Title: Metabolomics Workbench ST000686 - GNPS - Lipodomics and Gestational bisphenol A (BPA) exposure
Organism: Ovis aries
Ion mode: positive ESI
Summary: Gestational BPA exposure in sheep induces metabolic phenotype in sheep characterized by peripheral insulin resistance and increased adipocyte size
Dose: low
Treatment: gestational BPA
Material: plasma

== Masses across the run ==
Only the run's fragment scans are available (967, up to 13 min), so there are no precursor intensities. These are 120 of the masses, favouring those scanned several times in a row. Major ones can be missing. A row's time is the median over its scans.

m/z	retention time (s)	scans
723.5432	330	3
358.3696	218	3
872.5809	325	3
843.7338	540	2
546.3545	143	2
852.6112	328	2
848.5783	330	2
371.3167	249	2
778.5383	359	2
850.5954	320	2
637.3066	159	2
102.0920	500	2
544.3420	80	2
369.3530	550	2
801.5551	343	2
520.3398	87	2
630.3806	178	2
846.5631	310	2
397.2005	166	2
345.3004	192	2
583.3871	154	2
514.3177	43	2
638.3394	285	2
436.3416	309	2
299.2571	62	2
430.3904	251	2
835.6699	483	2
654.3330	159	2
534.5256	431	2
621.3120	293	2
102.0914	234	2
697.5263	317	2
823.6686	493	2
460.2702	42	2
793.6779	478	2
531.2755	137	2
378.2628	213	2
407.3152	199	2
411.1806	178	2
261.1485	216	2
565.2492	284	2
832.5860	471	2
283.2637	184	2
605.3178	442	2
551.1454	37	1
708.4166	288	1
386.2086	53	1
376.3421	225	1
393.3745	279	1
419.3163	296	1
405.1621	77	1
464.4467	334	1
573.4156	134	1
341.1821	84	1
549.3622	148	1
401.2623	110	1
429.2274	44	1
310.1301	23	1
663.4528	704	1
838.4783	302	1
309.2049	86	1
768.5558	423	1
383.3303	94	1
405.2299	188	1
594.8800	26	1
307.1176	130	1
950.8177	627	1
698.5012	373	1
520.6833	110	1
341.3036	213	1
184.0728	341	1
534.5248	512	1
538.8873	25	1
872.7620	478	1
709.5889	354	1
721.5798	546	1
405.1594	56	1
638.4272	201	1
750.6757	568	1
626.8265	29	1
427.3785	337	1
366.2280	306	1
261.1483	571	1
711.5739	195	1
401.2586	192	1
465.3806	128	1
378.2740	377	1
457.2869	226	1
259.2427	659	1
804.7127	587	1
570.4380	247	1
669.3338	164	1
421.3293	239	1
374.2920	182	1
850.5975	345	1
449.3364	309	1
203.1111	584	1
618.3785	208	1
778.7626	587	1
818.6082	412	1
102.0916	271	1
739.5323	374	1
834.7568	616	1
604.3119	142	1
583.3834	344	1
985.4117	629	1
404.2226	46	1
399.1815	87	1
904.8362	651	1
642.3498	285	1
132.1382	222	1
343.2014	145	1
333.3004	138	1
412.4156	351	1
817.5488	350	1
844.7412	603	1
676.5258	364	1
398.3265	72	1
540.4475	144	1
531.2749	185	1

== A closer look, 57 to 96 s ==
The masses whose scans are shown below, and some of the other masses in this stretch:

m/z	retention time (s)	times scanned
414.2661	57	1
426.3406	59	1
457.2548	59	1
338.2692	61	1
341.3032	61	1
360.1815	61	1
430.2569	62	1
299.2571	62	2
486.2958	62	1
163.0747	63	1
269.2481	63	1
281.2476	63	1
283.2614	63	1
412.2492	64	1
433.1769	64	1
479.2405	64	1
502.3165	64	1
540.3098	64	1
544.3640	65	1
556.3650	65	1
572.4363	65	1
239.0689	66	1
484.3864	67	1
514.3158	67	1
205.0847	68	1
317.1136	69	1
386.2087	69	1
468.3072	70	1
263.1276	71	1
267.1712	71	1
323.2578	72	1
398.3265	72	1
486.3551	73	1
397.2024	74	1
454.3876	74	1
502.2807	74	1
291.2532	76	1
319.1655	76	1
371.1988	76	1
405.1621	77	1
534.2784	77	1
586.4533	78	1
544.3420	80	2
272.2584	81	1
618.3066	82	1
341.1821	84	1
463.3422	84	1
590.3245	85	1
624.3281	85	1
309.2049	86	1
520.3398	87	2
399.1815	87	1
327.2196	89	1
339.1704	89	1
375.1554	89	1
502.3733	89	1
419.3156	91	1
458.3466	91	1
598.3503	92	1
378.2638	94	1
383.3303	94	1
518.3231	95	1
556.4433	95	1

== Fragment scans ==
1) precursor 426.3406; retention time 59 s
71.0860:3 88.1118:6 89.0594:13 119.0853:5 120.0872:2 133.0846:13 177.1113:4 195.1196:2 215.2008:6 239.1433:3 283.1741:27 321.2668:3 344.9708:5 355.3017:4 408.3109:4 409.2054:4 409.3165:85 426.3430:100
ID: Ion C21H48NO7+, likely [M+NH4]+ of C21H44O7; structure open. (p = 0.90).
Annotated peaks: 426.3430 C21H48NO7+ precursor; 409.3165 C21H45O7+ loss of NH3; 283.1741 C12H27O7+; 215.2008 C13H27O2+; 177.1113 C8H17O4+; 133.0846 C6H13O3+; 119.0853 C9H11+; 89.0594 C4H9O2+
Chance of each structure for C21H44O7 [M+NH4]+: CCCCCCCCCOCCOCCOCCOCCOCCOCCO: 45%; none of these: 55%

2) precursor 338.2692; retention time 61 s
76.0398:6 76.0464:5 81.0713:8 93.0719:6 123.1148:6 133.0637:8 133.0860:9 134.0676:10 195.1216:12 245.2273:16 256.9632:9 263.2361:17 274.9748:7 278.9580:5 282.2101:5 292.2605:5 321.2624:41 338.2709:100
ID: The ion is C20H36NO3+.

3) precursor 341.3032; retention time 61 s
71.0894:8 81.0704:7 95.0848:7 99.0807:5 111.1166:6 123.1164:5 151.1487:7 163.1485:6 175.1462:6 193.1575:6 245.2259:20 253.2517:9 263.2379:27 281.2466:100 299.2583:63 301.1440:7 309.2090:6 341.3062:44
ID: Ion C21H41O3+, likely [M+H]+ of C21H40O3; structure open. (p = 0.74).
Annotated peaks: 341.3062 C21H41O3+ precursor; 299.2583 C18H35O3+ loss of C3H6; 281.2466 C18H33O2+ loss of C3H8O; 263.2379 C18H31O+; 253.2517 C17H33O+ loss of C4H8O2; 245.2259 C18H29+; 163.1485 C12H19+; 151.1487 C11H19+; 123.1164 C9H15+; 111.1166 C8H15+; 99.0807 C6H11O+; 95.0848 C7H11+; 81.0704 C6H9+

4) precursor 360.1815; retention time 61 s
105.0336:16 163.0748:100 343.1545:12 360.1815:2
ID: Tentatively Di(propylene glycol) dibenzoate, CC(COCC(C)OC(=O)c1ccccc1)OC(=O)c1ccccc1 or a related isomer (C20H22O5, [M+NH4]+). (p = 0.64).
Annotated peaks: 360.1815 C20H26NO5+ precursor; 343.1545 C20H23O5+ loss of NH3; 163.0748 C10H11O2+; 105.0336 C7H5O+
Chance of each structure for C20H22O5 [M+NH4]+: Di(propylene glycol) dibenzoate, CC(COCC(C)OC(=O)c1ccccc1)OC(=O)c1ccccc1: 29%; 2-(2-benzoyloxypropoxy)propyl benzoate, CC(COC(=O)c1ccccc1)OCC(C)OC(=O)c1ccccc1: 10%; 2-(1-benzoyloxypropan-2-yloxy)propyl benzoate, CC(COC(=O)c1ccccc1)OC(C)COC(=O)c1ccccc1: 8%; 3-(3-benzoyloxypropoxy)propyl benzoate, O=C(OCCCOCCCOC(=O)c1ccccc1)c1ccccc1: 7%; none of these: 46%

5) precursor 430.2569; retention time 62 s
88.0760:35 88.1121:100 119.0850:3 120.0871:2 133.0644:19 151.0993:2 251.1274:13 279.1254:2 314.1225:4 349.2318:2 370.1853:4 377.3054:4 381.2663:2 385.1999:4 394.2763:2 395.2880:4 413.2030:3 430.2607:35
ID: Small ions: 88.1121 C5H14N+, 88.0760 C4H10NO+. Ranked ion formulas (unconfirmed): C20H36N3O7+, score 0.17.

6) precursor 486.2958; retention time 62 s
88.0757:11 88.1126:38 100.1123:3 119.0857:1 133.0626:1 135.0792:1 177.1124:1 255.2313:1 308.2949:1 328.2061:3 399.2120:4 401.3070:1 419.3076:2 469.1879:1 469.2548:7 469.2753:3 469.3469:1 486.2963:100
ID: Small ions: 100.1123 C6H14N+, 88.1126 C5H14N+, 88.0757 C4H10NO+.

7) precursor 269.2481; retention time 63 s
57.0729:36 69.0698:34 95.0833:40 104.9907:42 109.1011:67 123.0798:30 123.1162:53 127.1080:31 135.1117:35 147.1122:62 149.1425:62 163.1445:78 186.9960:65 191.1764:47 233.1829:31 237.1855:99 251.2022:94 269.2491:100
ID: The ion is C17H33O2+.

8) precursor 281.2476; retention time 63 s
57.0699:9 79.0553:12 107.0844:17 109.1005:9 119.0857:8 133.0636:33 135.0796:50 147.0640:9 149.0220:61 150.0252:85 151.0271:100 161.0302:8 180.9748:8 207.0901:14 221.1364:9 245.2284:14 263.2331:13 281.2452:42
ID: Tentative composition C18H33O2+. Another ion of the same compound would help confirm this.

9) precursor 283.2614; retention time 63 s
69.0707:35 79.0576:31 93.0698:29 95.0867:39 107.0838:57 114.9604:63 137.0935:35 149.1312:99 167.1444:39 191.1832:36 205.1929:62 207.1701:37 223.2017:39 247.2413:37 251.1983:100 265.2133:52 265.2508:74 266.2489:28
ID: The ion is C18H35O2+. This scan alone may not settle the call.

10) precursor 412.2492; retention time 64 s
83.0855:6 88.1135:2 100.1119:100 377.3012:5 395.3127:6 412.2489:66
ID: Small ions: 100.1119 C6H14N+, 83.0855 C6H11+.

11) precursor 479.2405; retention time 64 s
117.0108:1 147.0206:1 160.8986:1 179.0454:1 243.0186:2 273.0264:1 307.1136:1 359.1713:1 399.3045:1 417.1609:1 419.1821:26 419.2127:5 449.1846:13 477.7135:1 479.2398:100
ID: The ion is C27H36NaO6+. This scan alone may not settle the call. (p = 0.93).
Annotated peaks: 479.2398 C27H36NaO6+ precursor; 419.1821 C24H28NaO5+ loss of C3H8O; 307.1136 C14H20NaO6+

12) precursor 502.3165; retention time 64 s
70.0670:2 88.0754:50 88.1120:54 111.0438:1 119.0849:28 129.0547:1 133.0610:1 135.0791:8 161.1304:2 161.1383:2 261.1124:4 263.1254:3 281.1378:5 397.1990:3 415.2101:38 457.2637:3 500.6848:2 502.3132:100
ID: Small ions: 119.0849 C9H11+, 88.1120 C5H14N+, 88.0754 C4H10NO+.

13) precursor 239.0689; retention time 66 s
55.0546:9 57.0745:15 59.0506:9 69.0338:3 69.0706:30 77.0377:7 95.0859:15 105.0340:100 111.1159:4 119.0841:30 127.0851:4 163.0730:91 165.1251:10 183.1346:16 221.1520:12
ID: Tentative composition C15H11O3+. This spectrum alone may not be enough to confirm it.

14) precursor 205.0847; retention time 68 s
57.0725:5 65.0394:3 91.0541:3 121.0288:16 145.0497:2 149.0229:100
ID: The ion is C12H13O3+. (p = 1.00). Class: Benzene and substituted derivatives.
Annotated peaks: 149.0229 C8H5O3+ loss of C4H8; 121.0288 C7H5O2+ loss of C5H8O

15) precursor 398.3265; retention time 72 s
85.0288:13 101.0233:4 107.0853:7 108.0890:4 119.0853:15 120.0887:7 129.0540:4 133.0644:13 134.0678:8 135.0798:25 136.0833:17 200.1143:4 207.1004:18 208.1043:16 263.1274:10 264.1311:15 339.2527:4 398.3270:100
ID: acylcarnitine; CAR 16:1; C23H43NO4; [M+H]+.
Annotated peaks: 398.3270 C23H44NO4+ precursor; 339.2527 C20H35O4+ loss of C3H9N; 207.1004 C12H15O3+; 135.0798 C9H11O+; 133.0644 C9H9O+; 129.0540 C6H9O3+; 119.0853 C9H11+; 107.0853 C8H11+; 101.0233 C4H5O3+; 85.0288 C4H5O2+

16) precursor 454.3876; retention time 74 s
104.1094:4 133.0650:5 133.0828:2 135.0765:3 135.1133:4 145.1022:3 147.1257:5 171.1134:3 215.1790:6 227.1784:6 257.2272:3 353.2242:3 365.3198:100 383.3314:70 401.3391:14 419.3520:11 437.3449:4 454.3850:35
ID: Ion C27H52NO4+, likely [M+NH4]+ of C27H48O4; structure open. (p = 0.94).
Annotated peaks: 454.3850 C27H52NO4+ precursor; 419.3520 C27H47O3+ loss of H2O + NH3; 401.3391 C27H45O2+ loss of 2 H2O + NH3; 383.3314 C27H43O+; 365.3198 C27H41+; 227.1784 C17H23+; 215.1790 C16H23+; 133.0650 C9H9O+
Chance of each structure for C27H48O4 [M+NH4]+: 5beta-cholestane-3alpha,7alpha,12alpha,26-tetrol, CC(CO)CCCC(C)C1CCC2C3C(O)CC4CC(O)CCC4(C)C3CC(O)C12C: 11%; Cholestane-3,7,12,25-tetrol, CC(CCCC(C)(C)O)C1CCC2C3C(O)CC4CC(O)CCC4(C)C3CC(O)C12C: 9%; 5beta-Cholestane-3alpha,7alpha,12alpha,23-tetrol, CC(C)CC(O)CC(C)C1CCC2C3C(O)CC4CC(O)CCC4(C)C3CC(O)C12C: 7%; 5beta-cholestane-3alpha,7alpha,12alpha,24-tetrol, CC(C)C(O)CCC(C)C1CCC2C3C(O)CC4CC(O)CCC4(C)C3CC(O)C12C: 4%; none of these: 69%

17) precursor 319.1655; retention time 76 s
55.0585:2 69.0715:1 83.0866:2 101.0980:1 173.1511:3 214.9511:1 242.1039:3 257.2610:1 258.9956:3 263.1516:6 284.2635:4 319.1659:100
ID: Tentative composition C20H24NaO2+. Another ion of the same compound would help confirm this.

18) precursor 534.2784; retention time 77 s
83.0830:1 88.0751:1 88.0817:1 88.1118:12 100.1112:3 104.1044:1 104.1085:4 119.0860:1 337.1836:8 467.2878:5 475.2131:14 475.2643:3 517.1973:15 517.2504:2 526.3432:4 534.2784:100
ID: Precursor loses NH3 to 517.2504. Small ions: 119.0860 C9H11+, 100.1112 C6H14N+, 88.1118 C5H14N+.

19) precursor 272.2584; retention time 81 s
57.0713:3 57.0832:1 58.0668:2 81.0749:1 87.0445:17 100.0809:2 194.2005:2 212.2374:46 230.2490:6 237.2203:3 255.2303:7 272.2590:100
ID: Ion C16H34NO2+, likely [M+H]+ of C16H33NO2; structure open. (p = 0.97).
Annotated peaks: 272.2590 C16H34NO2+ precursor; 255.2303 C16H31O2+ loss of NH3; 237.2203 C16H29O+ loss of H2O + NH3; 230.2490 C14H32NO+ loss of C2H2O; 212.2374 C14H30N+ loss of C2H4O2; 87.0445 C4H7O2+
Chance of each structure for C16H33NO2 [M+H]+: CCCCCCCCCCCCNCCOC(C)=O (in silico): 13%; none of these: 87%

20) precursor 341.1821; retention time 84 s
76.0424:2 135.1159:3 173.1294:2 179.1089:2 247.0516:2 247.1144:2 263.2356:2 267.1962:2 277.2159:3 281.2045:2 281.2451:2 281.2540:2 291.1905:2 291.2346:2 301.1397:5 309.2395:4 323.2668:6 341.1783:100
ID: Unassigned.

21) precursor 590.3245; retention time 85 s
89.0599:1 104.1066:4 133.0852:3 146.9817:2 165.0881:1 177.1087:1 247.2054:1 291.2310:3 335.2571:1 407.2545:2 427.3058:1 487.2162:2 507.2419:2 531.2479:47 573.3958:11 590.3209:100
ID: Tentatively the lipid LPC 22:6 (C30H50NO7P, [M+Na]+). (p = 0.62).
Annotated peaks: 590.3209 C30H50NNaO7P+ precursor; 531.2479 C27H41NaO7P+ loss of C3H9N; 104.1066 C5H14NO+

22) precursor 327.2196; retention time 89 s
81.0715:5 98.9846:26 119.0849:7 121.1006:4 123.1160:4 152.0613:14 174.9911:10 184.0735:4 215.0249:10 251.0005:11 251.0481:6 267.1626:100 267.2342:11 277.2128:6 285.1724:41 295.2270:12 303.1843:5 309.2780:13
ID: Precursor loses C3H6 to 285.1724. Small ions: 119.0849 C9H11+. Ranked ion formulas (unconfirmed): C19H27N4O+, score 0.09.

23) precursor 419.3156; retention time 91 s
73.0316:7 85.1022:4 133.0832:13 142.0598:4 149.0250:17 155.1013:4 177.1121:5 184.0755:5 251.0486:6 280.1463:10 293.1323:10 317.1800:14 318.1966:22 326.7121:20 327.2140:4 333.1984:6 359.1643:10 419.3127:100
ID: Tentative composition C26H43O4+.

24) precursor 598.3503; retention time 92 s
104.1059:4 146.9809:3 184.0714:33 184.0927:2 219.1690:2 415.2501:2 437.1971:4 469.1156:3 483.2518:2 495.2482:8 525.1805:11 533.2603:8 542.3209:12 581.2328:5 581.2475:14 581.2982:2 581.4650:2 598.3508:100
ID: Tentative composition C31H53NO8P+.
Annotated peaks: 598.3508 C31H53NO8P+ precursor; 542.3209 C28H49NO7P+ loss of C3H4O; 495.2482 C26H40O7P+; 483.2518 C25H40O7P+; 437.1971 C22H32NO6P+•; 104.1059 C5H14NO+

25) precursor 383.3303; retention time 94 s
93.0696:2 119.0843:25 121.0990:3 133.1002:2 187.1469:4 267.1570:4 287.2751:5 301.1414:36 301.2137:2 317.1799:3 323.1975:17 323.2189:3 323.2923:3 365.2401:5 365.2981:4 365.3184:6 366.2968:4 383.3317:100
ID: Precursor loses H2O to 365.3184. Small ions: 93.0696 C7H9+.

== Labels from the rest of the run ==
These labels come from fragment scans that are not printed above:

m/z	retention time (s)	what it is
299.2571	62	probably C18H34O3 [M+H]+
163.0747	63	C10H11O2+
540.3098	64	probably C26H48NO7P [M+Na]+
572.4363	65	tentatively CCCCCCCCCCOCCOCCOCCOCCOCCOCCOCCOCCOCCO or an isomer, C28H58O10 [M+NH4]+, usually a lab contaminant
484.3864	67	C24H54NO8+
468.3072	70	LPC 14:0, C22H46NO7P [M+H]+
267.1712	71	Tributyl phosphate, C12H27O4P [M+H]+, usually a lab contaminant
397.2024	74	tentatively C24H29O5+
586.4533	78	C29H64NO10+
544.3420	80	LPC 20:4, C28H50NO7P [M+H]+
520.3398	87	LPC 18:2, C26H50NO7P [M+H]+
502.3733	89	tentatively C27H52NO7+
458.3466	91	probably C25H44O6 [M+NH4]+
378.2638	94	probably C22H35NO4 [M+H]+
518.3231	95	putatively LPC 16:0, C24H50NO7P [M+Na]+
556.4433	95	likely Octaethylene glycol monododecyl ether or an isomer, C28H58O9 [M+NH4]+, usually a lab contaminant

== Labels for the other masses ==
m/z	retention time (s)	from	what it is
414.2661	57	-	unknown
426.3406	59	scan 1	probably C21H44O7 [M+NH4]+
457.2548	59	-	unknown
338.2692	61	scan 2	probably C20H36NO3+
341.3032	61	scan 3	probably C21H40O3 [M+H]+
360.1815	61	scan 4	tentatively Di(propylene glycol) dibenzoate or an isomer, C20H22O5 [M+NH4]+, usually a lab contaminant
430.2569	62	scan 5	unknown
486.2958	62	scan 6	unknown
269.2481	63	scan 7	probably C17H33O2+
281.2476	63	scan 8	tentatively C18H33O2+
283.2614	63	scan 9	probably C18H35O2+
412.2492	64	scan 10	unknown
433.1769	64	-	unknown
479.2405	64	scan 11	probably C27H36NaO6+
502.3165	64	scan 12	unknown
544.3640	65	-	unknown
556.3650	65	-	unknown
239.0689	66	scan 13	tentatively C15H11O3+
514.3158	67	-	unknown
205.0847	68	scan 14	C12H13O3+
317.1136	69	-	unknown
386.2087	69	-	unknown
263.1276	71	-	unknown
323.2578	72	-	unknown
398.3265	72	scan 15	CAR 16:1, C23H43NO4 [M+H]+
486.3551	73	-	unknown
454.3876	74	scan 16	probably C27H48O4 [M+NH4]+
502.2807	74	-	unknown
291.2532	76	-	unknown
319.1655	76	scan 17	tentatively C20H24NaO2+
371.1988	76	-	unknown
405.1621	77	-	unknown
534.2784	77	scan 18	unknown
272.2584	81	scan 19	probably C16H33NO2 [M+H]+
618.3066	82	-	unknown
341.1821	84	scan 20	unknown
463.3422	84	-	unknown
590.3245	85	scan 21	tentatively LPC 22:6, C30H50NO7P [M+Na]+
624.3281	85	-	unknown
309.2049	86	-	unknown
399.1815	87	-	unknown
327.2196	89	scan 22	unknown
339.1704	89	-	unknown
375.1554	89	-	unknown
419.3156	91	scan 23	tentatively C26H43O4+
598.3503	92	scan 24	tentatively C31H53NO8P+
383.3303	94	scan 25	unknown